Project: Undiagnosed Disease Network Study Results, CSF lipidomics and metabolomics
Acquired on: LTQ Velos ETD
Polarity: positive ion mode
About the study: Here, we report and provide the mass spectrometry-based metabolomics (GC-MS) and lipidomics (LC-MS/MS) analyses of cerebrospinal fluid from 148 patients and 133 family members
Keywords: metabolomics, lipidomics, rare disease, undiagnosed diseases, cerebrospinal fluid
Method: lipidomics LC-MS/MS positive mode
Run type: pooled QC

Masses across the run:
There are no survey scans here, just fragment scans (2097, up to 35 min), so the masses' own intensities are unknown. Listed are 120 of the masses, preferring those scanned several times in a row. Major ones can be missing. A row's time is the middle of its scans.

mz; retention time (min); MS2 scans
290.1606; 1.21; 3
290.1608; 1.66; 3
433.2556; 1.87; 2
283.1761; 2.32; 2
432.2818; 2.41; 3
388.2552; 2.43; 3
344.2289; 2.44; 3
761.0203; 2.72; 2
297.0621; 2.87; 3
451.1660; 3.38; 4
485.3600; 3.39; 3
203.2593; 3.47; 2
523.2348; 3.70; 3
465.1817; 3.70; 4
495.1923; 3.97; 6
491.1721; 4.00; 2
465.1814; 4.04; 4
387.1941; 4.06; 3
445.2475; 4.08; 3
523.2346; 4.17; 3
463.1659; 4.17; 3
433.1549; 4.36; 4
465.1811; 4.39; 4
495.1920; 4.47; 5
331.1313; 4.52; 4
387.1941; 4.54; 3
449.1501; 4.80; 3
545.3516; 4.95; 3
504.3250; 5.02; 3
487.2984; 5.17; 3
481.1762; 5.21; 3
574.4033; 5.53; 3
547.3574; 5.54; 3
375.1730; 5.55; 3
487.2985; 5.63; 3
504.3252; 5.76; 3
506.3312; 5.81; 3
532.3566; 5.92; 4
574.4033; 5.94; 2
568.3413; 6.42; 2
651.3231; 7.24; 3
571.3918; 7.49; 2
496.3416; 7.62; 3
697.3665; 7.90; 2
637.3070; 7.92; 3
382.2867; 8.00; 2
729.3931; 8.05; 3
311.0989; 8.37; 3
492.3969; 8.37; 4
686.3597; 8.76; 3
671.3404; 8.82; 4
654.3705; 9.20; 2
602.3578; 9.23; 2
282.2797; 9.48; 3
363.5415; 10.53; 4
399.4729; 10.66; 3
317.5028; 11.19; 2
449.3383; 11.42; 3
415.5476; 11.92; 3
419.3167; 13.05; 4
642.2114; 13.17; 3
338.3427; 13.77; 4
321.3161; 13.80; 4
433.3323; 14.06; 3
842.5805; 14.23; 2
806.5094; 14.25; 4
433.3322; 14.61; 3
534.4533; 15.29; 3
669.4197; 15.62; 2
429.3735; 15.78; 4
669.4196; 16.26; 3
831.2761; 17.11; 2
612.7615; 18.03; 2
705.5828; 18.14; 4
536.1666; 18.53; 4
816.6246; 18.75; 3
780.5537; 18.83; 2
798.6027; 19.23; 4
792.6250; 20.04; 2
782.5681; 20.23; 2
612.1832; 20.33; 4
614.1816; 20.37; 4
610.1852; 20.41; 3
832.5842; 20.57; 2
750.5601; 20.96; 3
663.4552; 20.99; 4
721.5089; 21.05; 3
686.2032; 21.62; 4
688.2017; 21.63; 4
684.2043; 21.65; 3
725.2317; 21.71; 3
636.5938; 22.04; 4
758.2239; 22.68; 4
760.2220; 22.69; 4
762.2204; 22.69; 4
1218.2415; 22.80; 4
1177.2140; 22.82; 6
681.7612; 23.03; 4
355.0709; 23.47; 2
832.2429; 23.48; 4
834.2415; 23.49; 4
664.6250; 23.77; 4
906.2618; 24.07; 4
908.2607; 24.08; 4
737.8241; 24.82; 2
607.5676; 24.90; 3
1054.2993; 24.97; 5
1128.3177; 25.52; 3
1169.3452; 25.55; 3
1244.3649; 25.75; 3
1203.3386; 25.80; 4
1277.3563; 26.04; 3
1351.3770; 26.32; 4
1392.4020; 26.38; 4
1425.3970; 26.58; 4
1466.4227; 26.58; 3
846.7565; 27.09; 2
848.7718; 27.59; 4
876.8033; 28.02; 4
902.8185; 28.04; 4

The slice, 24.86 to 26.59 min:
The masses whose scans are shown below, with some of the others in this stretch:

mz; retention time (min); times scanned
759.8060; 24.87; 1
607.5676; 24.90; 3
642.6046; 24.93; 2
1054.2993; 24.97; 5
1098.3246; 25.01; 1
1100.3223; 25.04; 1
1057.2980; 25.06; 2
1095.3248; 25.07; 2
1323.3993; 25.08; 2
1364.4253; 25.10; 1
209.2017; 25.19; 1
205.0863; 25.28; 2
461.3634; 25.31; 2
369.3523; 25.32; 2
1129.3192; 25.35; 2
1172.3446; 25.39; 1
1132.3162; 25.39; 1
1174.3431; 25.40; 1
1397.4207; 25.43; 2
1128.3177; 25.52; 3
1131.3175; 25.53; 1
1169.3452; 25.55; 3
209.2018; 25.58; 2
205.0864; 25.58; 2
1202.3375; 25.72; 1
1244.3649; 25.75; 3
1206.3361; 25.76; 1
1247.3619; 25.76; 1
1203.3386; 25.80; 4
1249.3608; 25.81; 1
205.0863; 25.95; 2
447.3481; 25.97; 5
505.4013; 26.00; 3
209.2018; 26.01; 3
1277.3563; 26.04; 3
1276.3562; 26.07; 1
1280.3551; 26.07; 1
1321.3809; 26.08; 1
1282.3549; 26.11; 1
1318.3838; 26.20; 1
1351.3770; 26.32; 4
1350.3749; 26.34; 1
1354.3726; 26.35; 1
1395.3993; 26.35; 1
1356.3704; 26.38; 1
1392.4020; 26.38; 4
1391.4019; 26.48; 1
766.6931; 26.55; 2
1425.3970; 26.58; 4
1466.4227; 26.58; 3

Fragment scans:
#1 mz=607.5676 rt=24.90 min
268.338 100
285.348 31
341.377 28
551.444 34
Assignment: Ion formula C39H75O4+; adduct and structure open. A better scan would help confirm this.

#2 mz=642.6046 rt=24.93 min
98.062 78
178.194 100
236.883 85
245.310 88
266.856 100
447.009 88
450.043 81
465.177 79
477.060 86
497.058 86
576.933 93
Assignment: Tentative composition C39H80NO5+.

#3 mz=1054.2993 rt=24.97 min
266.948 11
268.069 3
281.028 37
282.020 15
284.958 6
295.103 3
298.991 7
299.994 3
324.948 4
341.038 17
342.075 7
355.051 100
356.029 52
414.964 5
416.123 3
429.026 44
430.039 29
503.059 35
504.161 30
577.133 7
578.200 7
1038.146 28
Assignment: Reads as siloxane background ion. A better scan would help confirm this.

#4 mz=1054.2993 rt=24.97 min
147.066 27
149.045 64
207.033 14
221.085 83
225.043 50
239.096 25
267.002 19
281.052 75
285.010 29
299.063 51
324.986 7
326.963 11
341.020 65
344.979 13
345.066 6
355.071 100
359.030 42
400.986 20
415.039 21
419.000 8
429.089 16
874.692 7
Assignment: By mass alone: 149.045 C5H9O5+, 147.066 C6H11O4+.

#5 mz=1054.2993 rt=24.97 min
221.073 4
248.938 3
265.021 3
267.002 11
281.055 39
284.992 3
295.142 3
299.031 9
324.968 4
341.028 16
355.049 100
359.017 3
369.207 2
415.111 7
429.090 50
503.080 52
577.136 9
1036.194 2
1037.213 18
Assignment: Reads as siloxane background ion. A better scan would help confirm this.

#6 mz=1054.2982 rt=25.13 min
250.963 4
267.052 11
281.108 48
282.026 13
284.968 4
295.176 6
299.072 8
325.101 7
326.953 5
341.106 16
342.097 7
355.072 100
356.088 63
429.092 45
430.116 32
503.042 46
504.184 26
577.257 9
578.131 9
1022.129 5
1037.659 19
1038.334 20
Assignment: Reads as siloxane background ion. A better scan would help confirm this.

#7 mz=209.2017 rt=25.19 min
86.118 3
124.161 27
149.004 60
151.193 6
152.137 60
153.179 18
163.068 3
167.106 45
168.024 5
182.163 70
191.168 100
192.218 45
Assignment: Ion formula C13H25N2+; adduct and structure open. A better scan would help confirm this.

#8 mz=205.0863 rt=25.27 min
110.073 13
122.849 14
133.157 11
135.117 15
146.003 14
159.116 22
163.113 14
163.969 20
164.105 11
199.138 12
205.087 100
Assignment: Tentative composition C12H13O3+.

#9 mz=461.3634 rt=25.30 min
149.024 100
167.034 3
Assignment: C29H49O4+; most likely C29H48O4 as [M+H]+. No structure assigned.
Peak assignments:
- 149.024: C8H5O3+
Ranked candidates for C29H48O4 [M+H]+:
- 1-O-decyl 2-O-undecyl benzene-1,2-dicarboxylate, CCCCCCCCCCCOC(=O)c1ccccc1C(=O)OCCCCCCCCCC: 23%
- 2-henicosoxycarbonylbenzoic acid, CCCCCCCCCCCCCCCCCCCCCOC(=O)c1ccccc1C(=O)O: 11%
- none of these: 66%

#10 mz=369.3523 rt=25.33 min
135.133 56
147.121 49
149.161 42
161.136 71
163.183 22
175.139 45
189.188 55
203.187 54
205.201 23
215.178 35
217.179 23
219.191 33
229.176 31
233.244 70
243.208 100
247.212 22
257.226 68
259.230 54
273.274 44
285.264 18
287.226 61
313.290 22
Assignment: Ion formula C27H45+; adduct and structure open. A better scan would help confirm this. Some main peaks are unassigned, so the spectrum may be mixed.

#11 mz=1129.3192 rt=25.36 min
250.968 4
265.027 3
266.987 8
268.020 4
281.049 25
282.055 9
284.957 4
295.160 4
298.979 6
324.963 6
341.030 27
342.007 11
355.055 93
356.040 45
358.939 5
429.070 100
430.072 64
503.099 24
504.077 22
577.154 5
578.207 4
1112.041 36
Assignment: Reads as siloxane background ion. A better scan would help confirm this.

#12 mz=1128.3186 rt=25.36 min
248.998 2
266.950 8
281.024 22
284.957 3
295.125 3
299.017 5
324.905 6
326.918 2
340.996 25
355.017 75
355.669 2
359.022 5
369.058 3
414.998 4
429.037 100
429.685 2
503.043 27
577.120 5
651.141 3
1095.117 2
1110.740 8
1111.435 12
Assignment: Reads as siloxane background ion. A better scan would help confirm this.

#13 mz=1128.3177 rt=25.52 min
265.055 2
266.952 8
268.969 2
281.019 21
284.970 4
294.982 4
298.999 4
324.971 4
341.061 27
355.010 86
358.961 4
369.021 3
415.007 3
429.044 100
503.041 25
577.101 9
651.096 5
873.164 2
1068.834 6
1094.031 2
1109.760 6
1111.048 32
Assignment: Reads as siloxane background ion. A better scan would help confirm this.

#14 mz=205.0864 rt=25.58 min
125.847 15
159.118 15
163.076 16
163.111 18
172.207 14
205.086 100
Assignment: Tentative composition C12H13O3+. A better scan would help confirm this.

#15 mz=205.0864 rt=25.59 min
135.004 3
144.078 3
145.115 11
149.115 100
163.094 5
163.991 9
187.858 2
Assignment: Tentative composition C12H13O3+. A better scan would help confirm this. Some main peaks are unassigned, so the spectrum may be mixed.

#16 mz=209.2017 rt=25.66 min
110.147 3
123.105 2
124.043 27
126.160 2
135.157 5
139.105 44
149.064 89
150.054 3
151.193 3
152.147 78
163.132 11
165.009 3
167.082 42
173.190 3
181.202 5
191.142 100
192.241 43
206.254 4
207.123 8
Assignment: Ion formula C13H25N2+; adduct and structure open. A better scan would help confirm this.

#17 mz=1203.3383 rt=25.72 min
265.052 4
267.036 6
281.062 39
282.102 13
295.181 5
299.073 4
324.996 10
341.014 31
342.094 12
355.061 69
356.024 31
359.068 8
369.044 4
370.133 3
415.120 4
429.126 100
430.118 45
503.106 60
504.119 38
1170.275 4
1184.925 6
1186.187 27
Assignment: Reads as siloxane background ion. A better scan would help confirm this.

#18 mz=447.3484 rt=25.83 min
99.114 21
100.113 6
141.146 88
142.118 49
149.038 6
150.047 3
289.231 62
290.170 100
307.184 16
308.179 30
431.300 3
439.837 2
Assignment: Tentative composition C28H47O4+. A better scan would help confirm this. Some main peaks are unassigned, so the spectrum may be mixed.

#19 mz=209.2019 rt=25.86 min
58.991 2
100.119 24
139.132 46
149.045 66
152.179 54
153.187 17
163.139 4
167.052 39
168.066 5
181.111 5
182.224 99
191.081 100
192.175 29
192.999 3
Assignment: Ion formula C13H25N2+; adduct and structure open. A better scan would help confirm this.

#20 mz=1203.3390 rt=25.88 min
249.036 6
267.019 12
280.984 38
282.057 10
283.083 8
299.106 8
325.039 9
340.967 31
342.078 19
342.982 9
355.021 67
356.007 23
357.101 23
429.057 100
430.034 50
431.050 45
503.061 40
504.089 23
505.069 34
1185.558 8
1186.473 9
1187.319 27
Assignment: Reads as siloxane background ion. A better scan would help confirm this.

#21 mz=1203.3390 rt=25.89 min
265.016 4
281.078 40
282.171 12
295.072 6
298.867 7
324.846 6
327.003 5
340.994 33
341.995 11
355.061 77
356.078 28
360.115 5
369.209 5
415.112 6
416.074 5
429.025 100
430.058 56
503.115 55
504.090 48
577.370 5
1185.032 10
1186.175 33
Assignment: Reads as siloxane background ion. A better scan would help confirm this.

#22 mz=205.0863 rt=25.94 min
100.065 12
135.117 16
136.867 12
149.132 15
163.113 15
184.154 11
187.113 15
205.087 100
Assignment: Tentative composition C12H13O3+. A better scan would help confirm this.

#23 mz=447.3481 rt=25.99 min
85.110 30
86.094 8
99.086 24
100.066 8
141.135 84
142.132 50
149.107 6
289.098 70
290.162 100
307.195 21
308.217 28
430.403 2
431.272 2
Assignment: Tentative composition C28H47O4+. A better scan would help confirm this. Some main peaks are unassigned, so the spectrum may be mixed.

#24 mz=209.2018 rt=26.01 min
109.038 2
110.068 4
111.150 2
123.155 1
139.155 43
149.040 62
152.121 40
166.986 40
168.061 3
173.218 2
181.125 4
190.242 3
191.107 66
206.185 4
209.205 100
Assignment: Ion formula C13H25N2+; adduct and structure open. A better scan would help confirm this.

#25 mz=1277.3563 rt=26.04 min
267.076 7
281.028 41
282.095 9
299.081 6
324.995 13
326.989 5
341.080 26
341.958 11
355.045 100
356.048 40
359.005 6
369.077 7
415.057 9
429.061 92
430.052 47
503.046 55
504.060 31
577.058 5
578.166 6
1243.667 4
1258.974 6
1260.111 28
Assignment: Reads as siloxane background ion. A better scan would help confirm this.

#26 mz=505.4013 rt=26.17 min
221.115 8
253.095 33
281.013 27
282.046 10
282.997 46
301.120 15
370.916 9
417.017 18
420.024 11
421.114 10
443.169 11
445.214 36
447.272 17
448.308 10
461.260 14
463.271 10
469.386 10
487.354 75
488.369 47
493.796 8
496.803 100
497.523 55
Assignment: Reads as siloxane background ion. A better scan would help confirm this.

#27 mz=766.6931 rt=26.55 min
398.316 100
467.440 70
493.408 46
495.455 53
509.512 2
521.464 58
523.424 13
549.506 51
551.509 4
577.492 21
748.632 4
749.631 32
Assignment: Tentative composition C47H92NO6+.

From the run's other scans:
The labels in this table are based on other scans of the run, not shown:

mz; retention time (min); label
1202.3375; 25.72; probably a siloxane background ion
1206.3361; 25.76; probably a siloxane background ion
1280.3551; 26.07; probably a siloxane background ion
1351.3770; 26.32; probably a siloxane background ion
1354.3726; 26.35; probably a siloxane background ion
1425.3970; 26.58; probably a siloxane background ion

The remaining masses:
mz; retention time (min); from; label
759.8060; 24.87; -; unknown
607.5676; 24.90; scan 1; probably C39H75O4+
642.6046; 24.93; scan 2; tentatively C39H80NO5+
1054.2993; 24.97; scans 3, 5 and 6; probably a siloxane background ion
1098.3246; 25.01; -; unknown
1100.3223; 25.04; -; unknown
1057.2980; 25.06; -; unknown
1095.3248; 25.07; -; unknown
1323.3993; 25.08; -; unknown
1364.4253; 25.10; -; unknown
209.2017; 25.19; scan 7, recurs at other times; probably C13H25N2+ (perhaps background, or a peak's tail)
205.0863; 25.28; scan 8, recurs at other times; tentatively C12H13O3+ (perhaps background, or a peak's tail)
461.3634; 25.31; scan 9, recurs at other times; probably C29H48O4 [M+H]+ (perhaps background, or a peak's tail)
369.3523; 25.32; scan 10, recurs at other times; probably C27H45+ (the spectrum may be mixed) (perhaps background, or a peak's tail)
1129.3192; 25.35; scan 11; probably a siloxane background ion
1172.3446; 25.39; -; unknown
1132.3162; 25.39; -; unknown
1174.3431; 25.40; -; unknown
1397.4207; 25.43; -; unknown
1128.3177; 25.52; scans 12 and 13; probably a siloxane background ion
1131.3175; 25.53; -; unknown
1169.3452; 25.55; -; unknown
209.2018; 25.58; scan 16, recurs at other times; probably C13H25N2+ (perhaps background, or a peak's tail)
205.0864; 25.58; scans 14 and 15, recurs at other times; tentatively C12H13O3+ (perhaps background, or a peak's tail)
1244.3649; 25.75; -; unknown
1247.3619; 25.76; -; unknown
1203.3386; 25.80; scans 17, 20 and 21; probably a siloxane background ion
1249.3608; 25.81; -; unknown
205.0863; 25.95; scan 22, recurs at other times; tentatively C12H13O3+ (perhaps background, or a peak's tail)
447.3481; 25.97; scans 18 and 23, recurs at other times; tentatively C28H47O4+ (the spectrum may be mixed) (perhaps background, or a peak's tail)
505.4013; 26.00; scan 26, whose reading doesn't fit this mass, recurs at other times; unknown (perhaps background, or a peak's tail)
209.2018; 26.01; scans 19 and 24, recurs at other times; probably C13H25N2+ (perhaps background, or a peak's tail)
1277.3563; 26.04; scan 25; probably a siloxane background ion
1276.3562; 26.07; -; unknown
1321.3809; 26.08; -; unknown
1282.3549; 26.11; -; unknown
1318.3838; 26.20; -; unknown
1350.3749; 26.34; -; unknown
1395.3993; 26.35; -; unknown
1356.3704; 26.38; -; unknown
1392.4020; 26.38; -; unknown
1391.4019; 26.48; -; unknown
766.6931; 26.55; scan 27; tentatively C47H92NO6+
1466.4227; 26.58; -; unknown